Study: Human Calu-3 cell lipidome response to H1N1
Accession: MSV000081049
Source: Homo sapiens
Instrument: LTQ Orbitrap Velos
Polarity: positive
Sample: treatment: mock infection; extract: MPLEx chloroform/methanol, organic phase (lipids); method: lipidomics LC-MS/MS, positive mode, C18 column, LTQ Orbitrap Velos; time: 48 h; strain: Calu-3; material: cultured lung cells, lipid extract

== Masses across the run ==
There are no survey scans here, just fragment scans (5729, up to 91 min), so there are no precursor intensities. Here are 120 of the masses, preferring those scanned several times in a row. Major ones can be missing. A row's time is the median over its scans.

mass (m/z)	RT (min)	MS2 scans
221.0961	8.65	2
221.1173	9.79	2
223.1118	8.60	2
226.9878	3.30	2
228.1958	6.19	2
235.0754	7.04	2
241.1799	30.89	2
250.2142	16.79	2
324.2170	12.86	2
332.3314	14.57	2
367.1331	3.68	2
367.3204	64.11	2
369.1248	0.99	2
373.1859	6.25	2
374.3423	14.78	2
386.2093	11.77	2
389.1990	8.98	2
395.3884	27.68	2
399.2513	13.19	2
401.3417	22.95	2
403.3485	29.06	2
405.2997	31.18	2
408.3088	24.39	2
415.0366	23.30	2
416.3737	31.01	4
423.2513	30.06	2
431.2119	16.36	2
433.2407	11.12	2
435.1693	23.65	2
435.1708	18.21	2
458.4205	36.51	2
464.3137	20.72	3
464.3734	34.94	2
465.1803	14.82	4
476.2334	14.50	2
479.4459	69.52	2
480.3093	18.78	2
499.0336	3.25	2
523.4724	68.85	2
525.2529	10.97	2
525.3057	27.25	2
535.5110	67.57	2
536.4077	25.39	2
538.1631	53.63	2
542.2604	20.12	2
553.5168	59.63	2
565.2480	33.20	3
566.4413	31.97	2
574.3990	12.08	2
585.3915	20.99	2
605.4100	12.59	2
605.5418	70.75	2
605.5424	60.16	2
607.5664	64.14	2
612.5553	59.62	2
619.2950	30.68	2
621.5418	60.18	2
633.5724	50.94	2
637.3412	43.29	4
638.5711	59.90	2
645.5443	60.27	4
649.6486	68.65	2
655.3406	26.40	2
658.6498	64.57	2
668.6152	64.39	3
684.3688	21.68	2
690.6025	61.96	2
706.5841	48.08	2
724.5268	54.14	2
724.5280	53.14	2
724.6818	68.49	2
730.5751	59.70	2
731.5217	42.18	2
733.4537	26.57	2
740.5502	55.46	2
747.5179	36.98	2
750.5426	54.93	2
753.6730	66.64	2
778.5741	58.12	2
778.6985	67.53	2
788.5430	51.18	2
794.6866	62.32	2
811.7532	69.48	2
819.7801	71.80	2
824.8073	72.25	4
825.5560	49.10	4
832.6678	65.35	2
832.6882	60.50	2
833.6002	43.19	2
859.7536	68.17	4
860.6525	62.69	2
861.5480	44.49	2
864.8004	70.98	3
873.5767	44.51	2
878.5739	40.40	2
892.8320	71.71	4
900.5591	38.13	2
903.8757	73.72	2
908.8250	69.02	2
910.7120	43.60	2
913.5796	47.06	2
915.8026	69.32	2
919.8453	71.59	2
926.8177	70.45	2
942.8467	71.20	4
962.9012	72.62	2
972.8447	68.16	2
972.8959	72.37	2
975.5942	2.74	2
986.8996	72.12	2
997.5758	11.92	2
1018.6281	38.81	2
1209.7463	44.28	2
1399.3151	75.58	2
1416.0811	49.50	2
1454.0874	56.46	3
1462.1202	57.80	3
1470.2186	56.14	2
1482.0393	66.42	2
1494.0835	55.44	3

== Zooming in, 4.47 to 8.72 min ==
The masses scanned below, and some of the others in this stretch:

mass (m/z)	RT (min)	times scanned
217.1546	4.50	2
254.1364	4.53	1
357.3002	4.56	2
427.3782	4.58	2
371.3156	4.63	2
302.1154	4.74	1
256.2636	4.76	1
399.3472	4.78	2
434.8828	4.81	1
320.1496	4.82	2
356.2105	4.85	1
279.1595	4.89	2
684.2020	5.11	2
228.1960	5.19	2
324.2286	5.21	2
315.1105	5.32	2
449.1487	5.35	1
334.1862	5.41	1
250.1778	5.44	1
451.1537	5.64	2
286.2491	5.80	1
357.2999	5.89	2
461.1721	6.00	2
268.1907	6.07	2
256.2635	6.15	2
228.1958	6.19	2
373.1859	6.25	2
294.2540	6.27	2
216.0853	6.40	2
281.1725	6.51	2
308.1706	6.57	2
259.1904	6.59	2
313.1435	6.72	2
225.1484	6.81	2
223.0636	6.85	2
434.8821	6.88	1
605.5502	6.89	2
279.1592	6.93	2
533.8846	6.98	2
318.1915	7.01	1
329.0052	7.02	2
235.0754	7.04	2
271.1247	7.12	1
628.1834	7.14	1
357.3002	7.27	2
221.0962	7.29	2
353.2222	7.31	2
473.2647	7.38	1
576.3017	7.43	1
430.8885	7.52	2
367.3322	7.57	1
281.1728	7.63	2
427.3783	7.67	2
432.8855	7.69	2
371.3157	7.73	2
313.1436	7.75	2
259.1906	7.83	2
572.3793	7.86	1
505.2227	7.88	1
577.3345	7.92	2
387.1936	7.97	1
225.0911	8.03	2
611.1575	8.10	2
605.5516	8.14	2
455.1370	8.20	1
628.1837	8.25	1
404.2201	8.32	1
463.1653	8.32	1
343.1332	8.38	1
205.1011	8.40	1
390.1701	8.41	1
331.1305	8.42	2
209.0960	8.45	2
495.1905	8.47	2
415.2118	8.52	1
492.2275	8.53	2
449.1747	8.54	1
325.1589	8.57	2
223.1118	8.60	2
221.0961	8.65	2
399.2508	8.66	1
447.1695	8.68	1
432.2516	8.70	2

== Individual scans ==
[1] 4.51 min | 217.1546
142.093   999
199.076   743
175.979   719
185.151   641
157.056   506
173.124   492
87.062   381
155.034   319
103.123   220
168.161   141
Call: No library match. No formula scored well. Fragments with one fitting formula: 103.123 C5H15N2+.

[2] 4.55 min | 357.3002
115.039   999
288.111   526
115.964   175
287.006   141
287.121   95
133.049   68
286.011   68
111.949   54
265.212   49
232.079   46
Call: C21H41O4+; most likely C21H40O4 as [M+H]+. No structure assigned. A better scan would help confirm this.
Fragment ions: m/z 115.039 C5H7O3+; m/z 133.049 C5H9O4+

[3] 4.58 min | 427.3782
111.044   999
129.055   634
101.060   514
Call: C26H51O4+; most likely C26H50O4 as [M+H]+. No structure assigned.
Possible structures for C26H50O4 [M+H]+ (probability): bis(8-methylnonyl) hexanedioate, CC(C)CCCCCCCOC(=O)CCCCC(=O)OCCCCCCCC(C)C (21%); didecyl hexanedioate, CCCCCCCCCCOC(=O)CCCCC(=O)OCCCCCCCCCC (8%); bis(5-methyl-2-propan-2-ylhexyl) hexanedioate, CC(C)CCC(COC(=O)CCCCC(=O)OCC(CCC(C)C)C(C)C)C(C)C (3%); other (68%)
Fragment ions: m/z 101.060 C5H9O2+; m/z 111.044 C6H7O2+; m/z 129.055 C6H9O3+

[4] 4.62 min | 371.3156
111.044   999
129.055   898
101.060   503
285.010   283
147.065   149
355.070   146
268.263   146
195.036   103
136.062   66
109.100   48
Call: Ion formula probably C22H43O4+. A better scan would help confirm this.
Fragment ions: m/z 101.060 C5H9O2+; m/z 111.044 C6H7O2+; m/z 129.055 C6H9O3+; m/z 147.065 C6H11O4+

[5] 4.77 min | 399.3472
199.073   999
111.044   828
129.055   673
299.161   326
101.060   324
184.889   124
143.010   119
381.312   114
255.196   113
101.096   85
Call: C24H47O4+; most likely C24H46O4 as [M+H]+. No structure assigned.
Possible structures for C24H46O4 [M+H]+ (probability): bis(7-methyloctyl) hexanedioate, CC(C)CCCCCCOC(=O)CCCCC(=O)OCCCCCCC(C)C (13%); bis(3,5,5-trimethylhexyl) hexanedioate, CC(CCOC(=O)CCCCC(=O)OCCC(C)CC(C)(C)C)CC(C)(C)C (5%); dinonyl hexanedioate, CCCCCCCCCOC(=O)CCCCC(=O)OCCCCCCCCC (4%); other (78%)
Fragment ions: m/z 101.060 C5H9O2+; m/z 101.096 C6H13O+; m/z 111.044 C6H7O2+; m/z 129.055 C6H9O3+; m/z 255.196 C15H27O3+

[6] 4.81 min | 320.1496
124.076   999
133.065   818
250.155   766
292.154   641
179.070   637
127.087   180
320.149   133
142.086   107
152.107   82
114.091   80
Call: Ion formula C17H22NO5+; adduct and structure open.
Fragment ions: m/z 114.091 C6H12NO+; m/z 124.076 C7H10NO+; m/z 133.065 C9H9O+; m/z 142.086 C7H12NO2+; m/z 152.107 C9H14NO+; m/z 179.070 C10H11O3+; m/z 292.154 C16H22NO4+; m/z 320.149 precursor

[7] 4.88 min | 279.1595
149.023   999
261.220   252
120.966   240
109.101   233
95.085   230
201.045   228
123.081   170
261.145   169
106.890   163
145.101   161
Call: C16H23O4+; most likely C16H22O4 as [M+H]+. No structure assigned.
Possible structures for C16H22O4 [M+H]+ (probability): Dibutyl phthalate, CCCCOC(=O)c1ccccc1C(=O)OCCCC (10%); Diisobutyl phthalate, CC(C)COC(=O)c1ccccc1C(=O)OCC(C)C (3%); other (87%)
Fragment ions: m/z 95.085 C7H11+; m/z 109.101 C8H13+; m/z 123.081 C8H11O+; m/z 145.101 C11H13+; m/z 149.023 C8H5O3+

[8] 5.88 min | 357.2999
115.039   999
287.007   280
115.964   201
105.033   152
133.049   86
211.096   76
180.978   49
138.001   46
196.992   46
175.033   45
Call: C21H41O4+; most likely C21H40O4 as [M+H]+. No structure assigned. Likely class: Fatty Acyls.
Fragment ions: m/z 105.033 C7H5O+; m/z 115.039 C5H7O3+; m/z 133.049 C5H9O4+

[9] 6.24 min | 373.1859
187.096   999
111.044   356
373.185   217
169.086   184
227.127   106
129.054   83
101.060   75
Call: Ion formula C18H29O8+; adduct and structure open.
Fragment ions: m/z 101.060 C5H9O2+; m/z 111.044 C6H7O2+; m/z 129.054 C6H9O3+; m/z 169.086 C9H13O3+; m/z 187.096 C9H15O4+; m/z 227.127 C12H19O4+; m/z 373.185 precursor

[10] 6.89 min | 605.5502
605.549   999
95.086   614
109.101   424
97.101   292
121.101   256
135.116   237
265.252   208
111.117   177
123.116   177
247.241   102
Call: Ion formula C39H73O4+; adduct and structure open.
Fragment ions: m/z 95.086 C7H11+; m/z 97.101 C7H13+; m/z 109.101 C8H13+; m/z 111.117 C8H15+; m/z 121.101 C9H13+; m/z 123.116 C9H15+; m/z 135.116 C10H15+; m/z 247.241 C18H31+; m/z 265.252 C18H33O+; m/z 605.549 precursor

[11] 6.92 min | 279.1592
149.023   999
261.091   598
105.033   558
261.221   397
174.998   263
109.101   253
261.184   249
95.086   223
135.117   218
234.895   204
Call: C16H23O4+; most likely C16H22O4 as [M+H]+. No structure assigned.

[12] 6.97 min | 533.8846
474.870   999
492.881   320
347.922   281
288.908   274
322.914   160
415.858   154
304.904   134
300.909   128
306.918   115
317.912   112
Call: Likely inorganic or metal-containing ion.

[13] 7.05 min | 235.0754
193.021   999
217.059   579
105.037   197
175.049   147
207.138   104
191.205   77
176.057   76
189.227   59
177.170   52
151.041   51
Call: Ion formula probably C16H11O2+. A better scan would help confirm this. Some main peaks are unassigned, so the spectrum may be mixed.

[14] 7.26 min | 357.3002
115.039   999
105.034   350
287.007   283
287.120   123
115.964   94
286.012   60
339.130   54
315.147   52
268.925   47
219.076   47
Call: C21H41O4+; most likely C21H40O4 as [M+H]+. No structure assigned. Likely class: Fatty Acyls. A better scan would help confirm this.
Fragment ions: m/z 105.034 C7H5O+; m/z 115.039 C5H7O3+

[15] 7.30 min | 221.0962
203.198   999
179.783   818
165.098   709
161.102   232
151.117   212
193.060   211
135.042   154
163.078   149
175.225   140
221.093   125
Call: Ion formula C16H13O+; adduct and structure open. A better scan would help confirm this. Some main peaks are unassigned, so the spectrum may be mixed.

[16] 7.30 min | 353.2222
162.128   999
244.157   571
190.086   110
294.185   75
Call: Ion formula C22H29N2O2+; adduct and structure open.
Fragment ions: m/z 162.128 C11H16N+; m/z 190.086 C11H12NO2+; m/z 244.157 C15H20N2O+•; m/z 294.185 C20H24NO+

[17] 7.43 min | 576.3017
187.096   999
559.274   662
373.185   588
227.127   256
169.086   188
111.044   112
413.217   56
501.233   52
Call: C27H46NO12+; most likely C27H42O12 as [M+NH4]+. No structure assigned.
Fragment ions: m/z 111.044 C6H7O2+; m/z 169.086 C9H13O3+; m/z 187.096 C9H15O4+; m/z 227.127 C12H19O4+; m/z 373.185 C18H29O8+; m/z 413.217 C21H33O8+; m/z 501.233 C24H37O11+; m/z 559.274 C27H43O12+

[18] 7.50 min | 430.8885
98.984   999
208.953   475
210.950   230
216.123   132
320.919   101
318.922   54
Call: Likely inorganic or metal-containing ion.

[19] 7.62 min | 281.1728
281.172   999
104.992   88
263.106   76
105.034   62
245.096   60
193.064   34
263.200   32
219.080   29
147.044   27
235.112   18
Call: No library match. No formula scored well.

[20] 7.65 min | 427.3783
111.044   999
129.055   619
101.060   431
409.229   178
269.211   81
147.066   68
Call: C26H51O4+; most likely C26H50O4 as [M+H]+. No structure assigned.
Possible structures for C26H50O4 [M+H]+ (probability): bis(8-methylnonyl) hexanedioate, CC(C)CCCCCCCOC(=O)CCCCC(=O)OCCCCCCCC(C)C (21%); didecyl hexanedioate, CCCCCCCCCCOC(=O)CCCCC(=O)OCCCCCCCCCC (8%); bis(5-methyl-2-propan-2-ylhexyl) hexanedioate, CC(C)CCC(COC(=O)CCCCC(=O)OCC(CCC(C)C)C(C)C)C(C)C (3%); other (68%)
Fragment ions: m/z 101.060 C5H9O2+; m/z 111.044 C6H7O2+; m/z 129.055 C6H9O3+; m/z 147.066 C6H11O4+; m/z 269.211 C16H29O3+

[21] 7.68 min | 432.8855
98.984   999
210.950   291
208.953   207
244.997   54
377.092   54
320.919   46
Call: Likely inorganic or metal-containing ion.

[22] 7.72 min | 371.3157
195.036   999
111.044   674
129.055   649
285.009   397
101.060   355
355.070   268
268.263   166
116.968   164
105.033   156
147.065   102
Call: Ion formula C22H43O4+; adduct and structure open.

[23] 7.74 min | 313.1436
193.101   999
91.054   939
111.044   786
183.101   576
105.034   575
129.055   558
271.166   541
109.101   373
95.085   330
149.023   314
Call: C19H21O4+; most likely C19H20O4 as [M+H]+. No structure assigned.
Fragment ions: m/z 91.054 C7H7+; m/z 95.085 C7H11+; m/z 105.034 C7H5O+; m/z 109.101 C8H13+; m/z 111.044 C6H7O2+; m/z 129.055 C6H9O3+; m/z 149.023 C8H5O3+; m/z 183.101 C10H15O3+; m/z 193.101 C15H13+

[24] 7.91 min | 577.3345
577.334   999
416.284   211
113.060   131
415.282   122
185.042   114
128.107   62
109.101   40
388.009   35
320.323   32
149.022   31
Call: Ion formula probably C30H50NaO9+.

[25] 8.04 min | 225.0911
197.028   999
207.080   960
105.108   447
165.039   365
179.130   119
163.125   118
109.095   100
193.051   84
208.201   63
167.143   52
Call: Ion formula C15H13O2+; adduct and structure open. A better scan would help confirm this. Some main peaks are unassigned, so the spectrum may be mixed.

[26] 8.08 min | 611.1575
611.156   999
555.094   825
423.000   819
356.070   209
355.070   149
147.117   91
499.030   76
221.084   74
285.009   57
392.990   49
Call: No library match. No formula scored well. Mass differences fit C4H8 to 555.094. Fragments with one fitting formula: 147.117 C11H15+.

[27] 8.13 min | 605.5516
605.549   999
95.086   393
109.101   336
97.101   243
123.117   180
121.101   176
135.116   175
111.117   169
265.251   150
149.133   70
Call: C39H73O4+; most likely C39H74O5 as [M+H-H2O]+. No structure assigned.
Fragment ions: m/z 95.086 C7H11+; m/z 97.101 C7H13+; m/z 109.101 C8H13+; m/z 111.117 C8H15+; m/z 121.101 C9H13+; m/z 123.117 C9H15+; m/z 135.116 C10H15+; m/z 149.133 C11H17+; m/z 265.251 C18H33O+; m/z 605.549 precursor

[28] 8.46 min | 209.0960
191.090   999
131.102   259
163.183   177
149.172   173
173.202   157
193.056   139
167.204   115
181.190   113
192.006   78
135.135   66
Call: Ion formula C15H13O+; adduct and structure open. A better scan would help confirm this. Some main peaks are unassigned, so the spectrum may be mixed.

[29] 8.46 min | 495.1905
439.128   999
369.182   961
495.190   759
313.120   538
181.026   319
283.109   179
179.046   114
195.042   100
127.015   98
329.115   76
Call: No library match. Formula candidates: C21H37O9P2+ 0.67. The first would be C21H36O9P2 as [M+H]+. If C21H37O9P2+: peaks explained: 439.128 C17H29O9P2+, 369.182 C19H30O5P+, 329.115 C15H22O6P+, 313.120 C15H22O5P+, 283.109 C14H20O4P+, 195.042 C6H12O5P+, 181.026 C5H10O5P+, 179.046 C6H12O4P+, 127.015 C2H8O4P+. Mass differences fit C4H8 to 439.128.

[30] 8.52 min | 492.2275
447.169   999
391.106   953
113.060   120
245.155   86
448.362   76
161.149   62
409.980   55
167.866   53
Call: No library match. Formula candidates: C31H30N3O3+ 0.21. Mass differences fit C2H7N to 447.169. Fragments with one fitting formula: 113.060 C6H9O2+.

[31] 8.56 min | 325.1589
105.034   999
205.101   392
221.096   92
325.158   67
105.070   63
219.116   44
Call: Ion formula C24H21O+; adduct and structure open.
Fragment ions: m/z 105.034 C7H5O+; m/z 105.070 C8H9+; m/z 205.101 C16H13+; m/z 219.116 C17H15+; m/z 221.096 C16H13O+; m/z 325.158 precursor

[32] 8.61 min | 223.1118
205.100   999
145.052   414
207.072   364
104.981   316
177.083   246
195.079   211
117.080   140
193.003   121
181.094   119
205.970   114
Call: Ion formula C16H15O+; adduct and structure open. A better scan would help confirm this. Some main peaks are unassigned, so the spectrum may be mixed.

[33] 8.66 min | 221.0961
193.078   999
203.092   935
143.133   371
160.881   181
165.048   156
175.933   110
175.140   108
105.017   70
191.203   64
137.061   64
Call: Ion formula C16H13O+; adduct and structure open. A better scan would help confirm this. Some main peaks are unassigned, so the spectrum may be mixed.

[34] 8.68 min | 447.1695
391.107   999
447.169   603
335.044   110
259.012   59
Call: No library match. Formula candidates: C21H27N4O5S+ 0.53. The first would be C21H26N4O5S as [M+H]+. If C21H27N4O5S+: fragments: 391.107 C17H19N4O5S+, 335.044 C13H11N4O5S+, 259.012 C7H7N4O5S+. Mass differences fit C4H8 to 391.107.

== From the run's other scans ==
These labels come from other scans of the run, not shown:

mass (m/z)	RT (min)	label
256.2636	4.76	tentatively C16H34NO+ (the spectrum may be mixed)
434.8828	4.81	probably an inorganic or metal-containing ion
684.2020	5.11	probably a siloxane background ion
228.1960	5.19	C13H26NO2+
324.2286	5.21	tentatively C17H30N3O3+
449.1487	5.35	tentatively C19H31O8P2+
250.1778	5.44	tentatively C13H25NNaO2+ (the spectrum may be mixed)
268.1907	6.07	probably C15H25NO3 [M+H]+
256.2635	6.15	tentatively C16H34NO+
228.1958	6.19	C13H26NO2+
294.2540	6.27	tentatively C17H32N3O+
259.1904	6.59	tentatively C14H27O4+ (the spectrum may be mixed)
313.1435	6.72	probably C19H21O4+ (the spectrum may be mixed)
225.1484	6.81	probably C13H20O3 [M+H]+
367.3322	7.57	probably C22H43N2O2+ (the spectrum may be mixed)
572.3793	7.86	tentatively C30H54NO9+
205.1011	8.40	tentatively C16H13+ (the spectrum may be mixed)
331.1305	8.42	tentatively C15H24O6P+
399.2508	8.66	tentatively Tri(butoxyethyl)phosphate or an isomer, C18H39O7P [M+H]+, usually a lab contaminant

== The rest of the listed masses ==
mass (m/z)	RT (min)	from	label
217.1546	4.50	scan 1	not assigned
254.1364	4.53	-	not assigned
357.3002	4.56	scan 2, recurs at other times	probably C21H40O4 [M+H]+ (perhaps background, or a peak's tail)
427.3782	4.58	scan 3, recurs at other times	probably C26H50O4 [M+H]+ (perhaps background, or a peak's tail)
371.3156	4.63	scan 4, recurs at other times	tentatively C22H43O4+ (perhaps background, or a peak's tail)
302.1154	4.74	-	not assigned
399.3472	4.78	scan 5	probably C24H46O4 [M+H]+
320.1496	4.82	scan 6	C17H22NO5+
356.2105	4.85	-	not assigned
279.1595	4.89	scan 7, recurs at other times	probably C16H22O4 [M+H]+ (perhaps background, or a peak's tail)
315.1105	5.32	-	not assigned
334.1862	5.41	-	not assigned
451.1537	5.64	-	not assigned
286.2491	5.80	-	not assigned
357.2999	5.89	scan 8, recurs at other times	probably C21H40O4 [M+H]+ (perhaps background, or a peak's tail)
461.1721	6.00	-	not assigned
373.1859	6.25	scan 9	C18H29O8+
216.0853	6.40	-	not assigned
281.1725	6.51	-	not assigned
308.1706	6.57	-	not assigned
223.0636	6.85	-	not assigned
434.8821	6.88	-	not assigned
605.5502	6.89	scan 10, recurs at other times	C39H73O4+ (perhaps background, or a peak's tail)
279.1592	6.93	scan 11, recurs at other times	probably C16H22O4 [M+H]+ (perhaps background, or a peak's tail)
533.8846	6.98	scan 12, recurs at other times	probably an inorganic or metal-containing ion (perhaps background, or a peak's tail)
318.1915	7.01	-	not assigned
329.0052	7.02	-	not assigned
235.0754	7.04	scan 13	tentatively C16H11O2+ (the spectrum may be mixed)
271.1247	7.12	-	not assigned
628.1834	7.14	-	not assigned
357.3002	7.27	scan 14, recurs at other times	probably C21H40O4 [M+H]+ (perhaps background, or a peak's tail)
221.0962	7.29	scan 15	probably C16H13O+ (the spectrum may be mixed)
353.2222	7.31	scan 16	C22H29N2O2+
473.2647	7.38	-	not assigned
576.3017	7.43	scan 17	probably C27H42O12 [M+NH4]+
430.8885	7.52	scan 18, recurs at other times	probably an inorganic or metal-containing ion (perhaps background, or a peak's tail)
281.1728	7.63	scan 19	not assigned
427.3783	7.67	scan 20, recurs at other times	probably C26H50O4 [M+H]+ (perhaps background, or a peak's tail)
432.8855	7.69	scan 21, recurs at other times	probably an inorganic or metal-containing ion (perhaps background, or a peak's tail)
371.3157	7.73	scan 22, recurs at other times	probably C22H43O4+ (perhaps background, or a peak's tail)
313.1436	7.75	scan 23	probably C19H20O4 [M+H]+
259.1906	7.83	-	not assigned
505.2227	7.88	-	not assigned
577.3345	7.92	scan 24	tentatively C30H50NaO9+
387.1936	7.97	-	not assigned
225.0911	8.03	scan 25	probably C15H13O2+ (the spectrum may be mixed)
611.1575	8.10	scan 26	not assigned
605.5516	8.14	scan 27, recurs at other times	probably C39H74O5 [M+H-H2O]+ (perhaps background, or a peak's tail)
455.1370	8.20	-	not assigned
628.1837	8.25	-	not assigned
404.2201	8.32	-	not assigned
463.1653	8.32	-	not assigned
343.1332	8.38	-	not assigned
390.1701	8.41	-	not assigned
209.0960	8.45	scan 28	probably C15H13O+ (the spectrum may be mixed)
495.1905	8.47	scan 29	not assigned
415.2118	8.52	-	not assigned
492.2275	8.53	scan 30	not assigned
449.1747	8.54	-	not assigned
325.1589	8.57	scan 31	C24H21O+
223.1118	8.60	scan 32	probably C16H15O+ (the spectrum may be mixed)
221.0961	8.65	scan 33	probably C16H13O+ (the spectrum may be mixed)
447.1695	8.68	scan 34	not assigned
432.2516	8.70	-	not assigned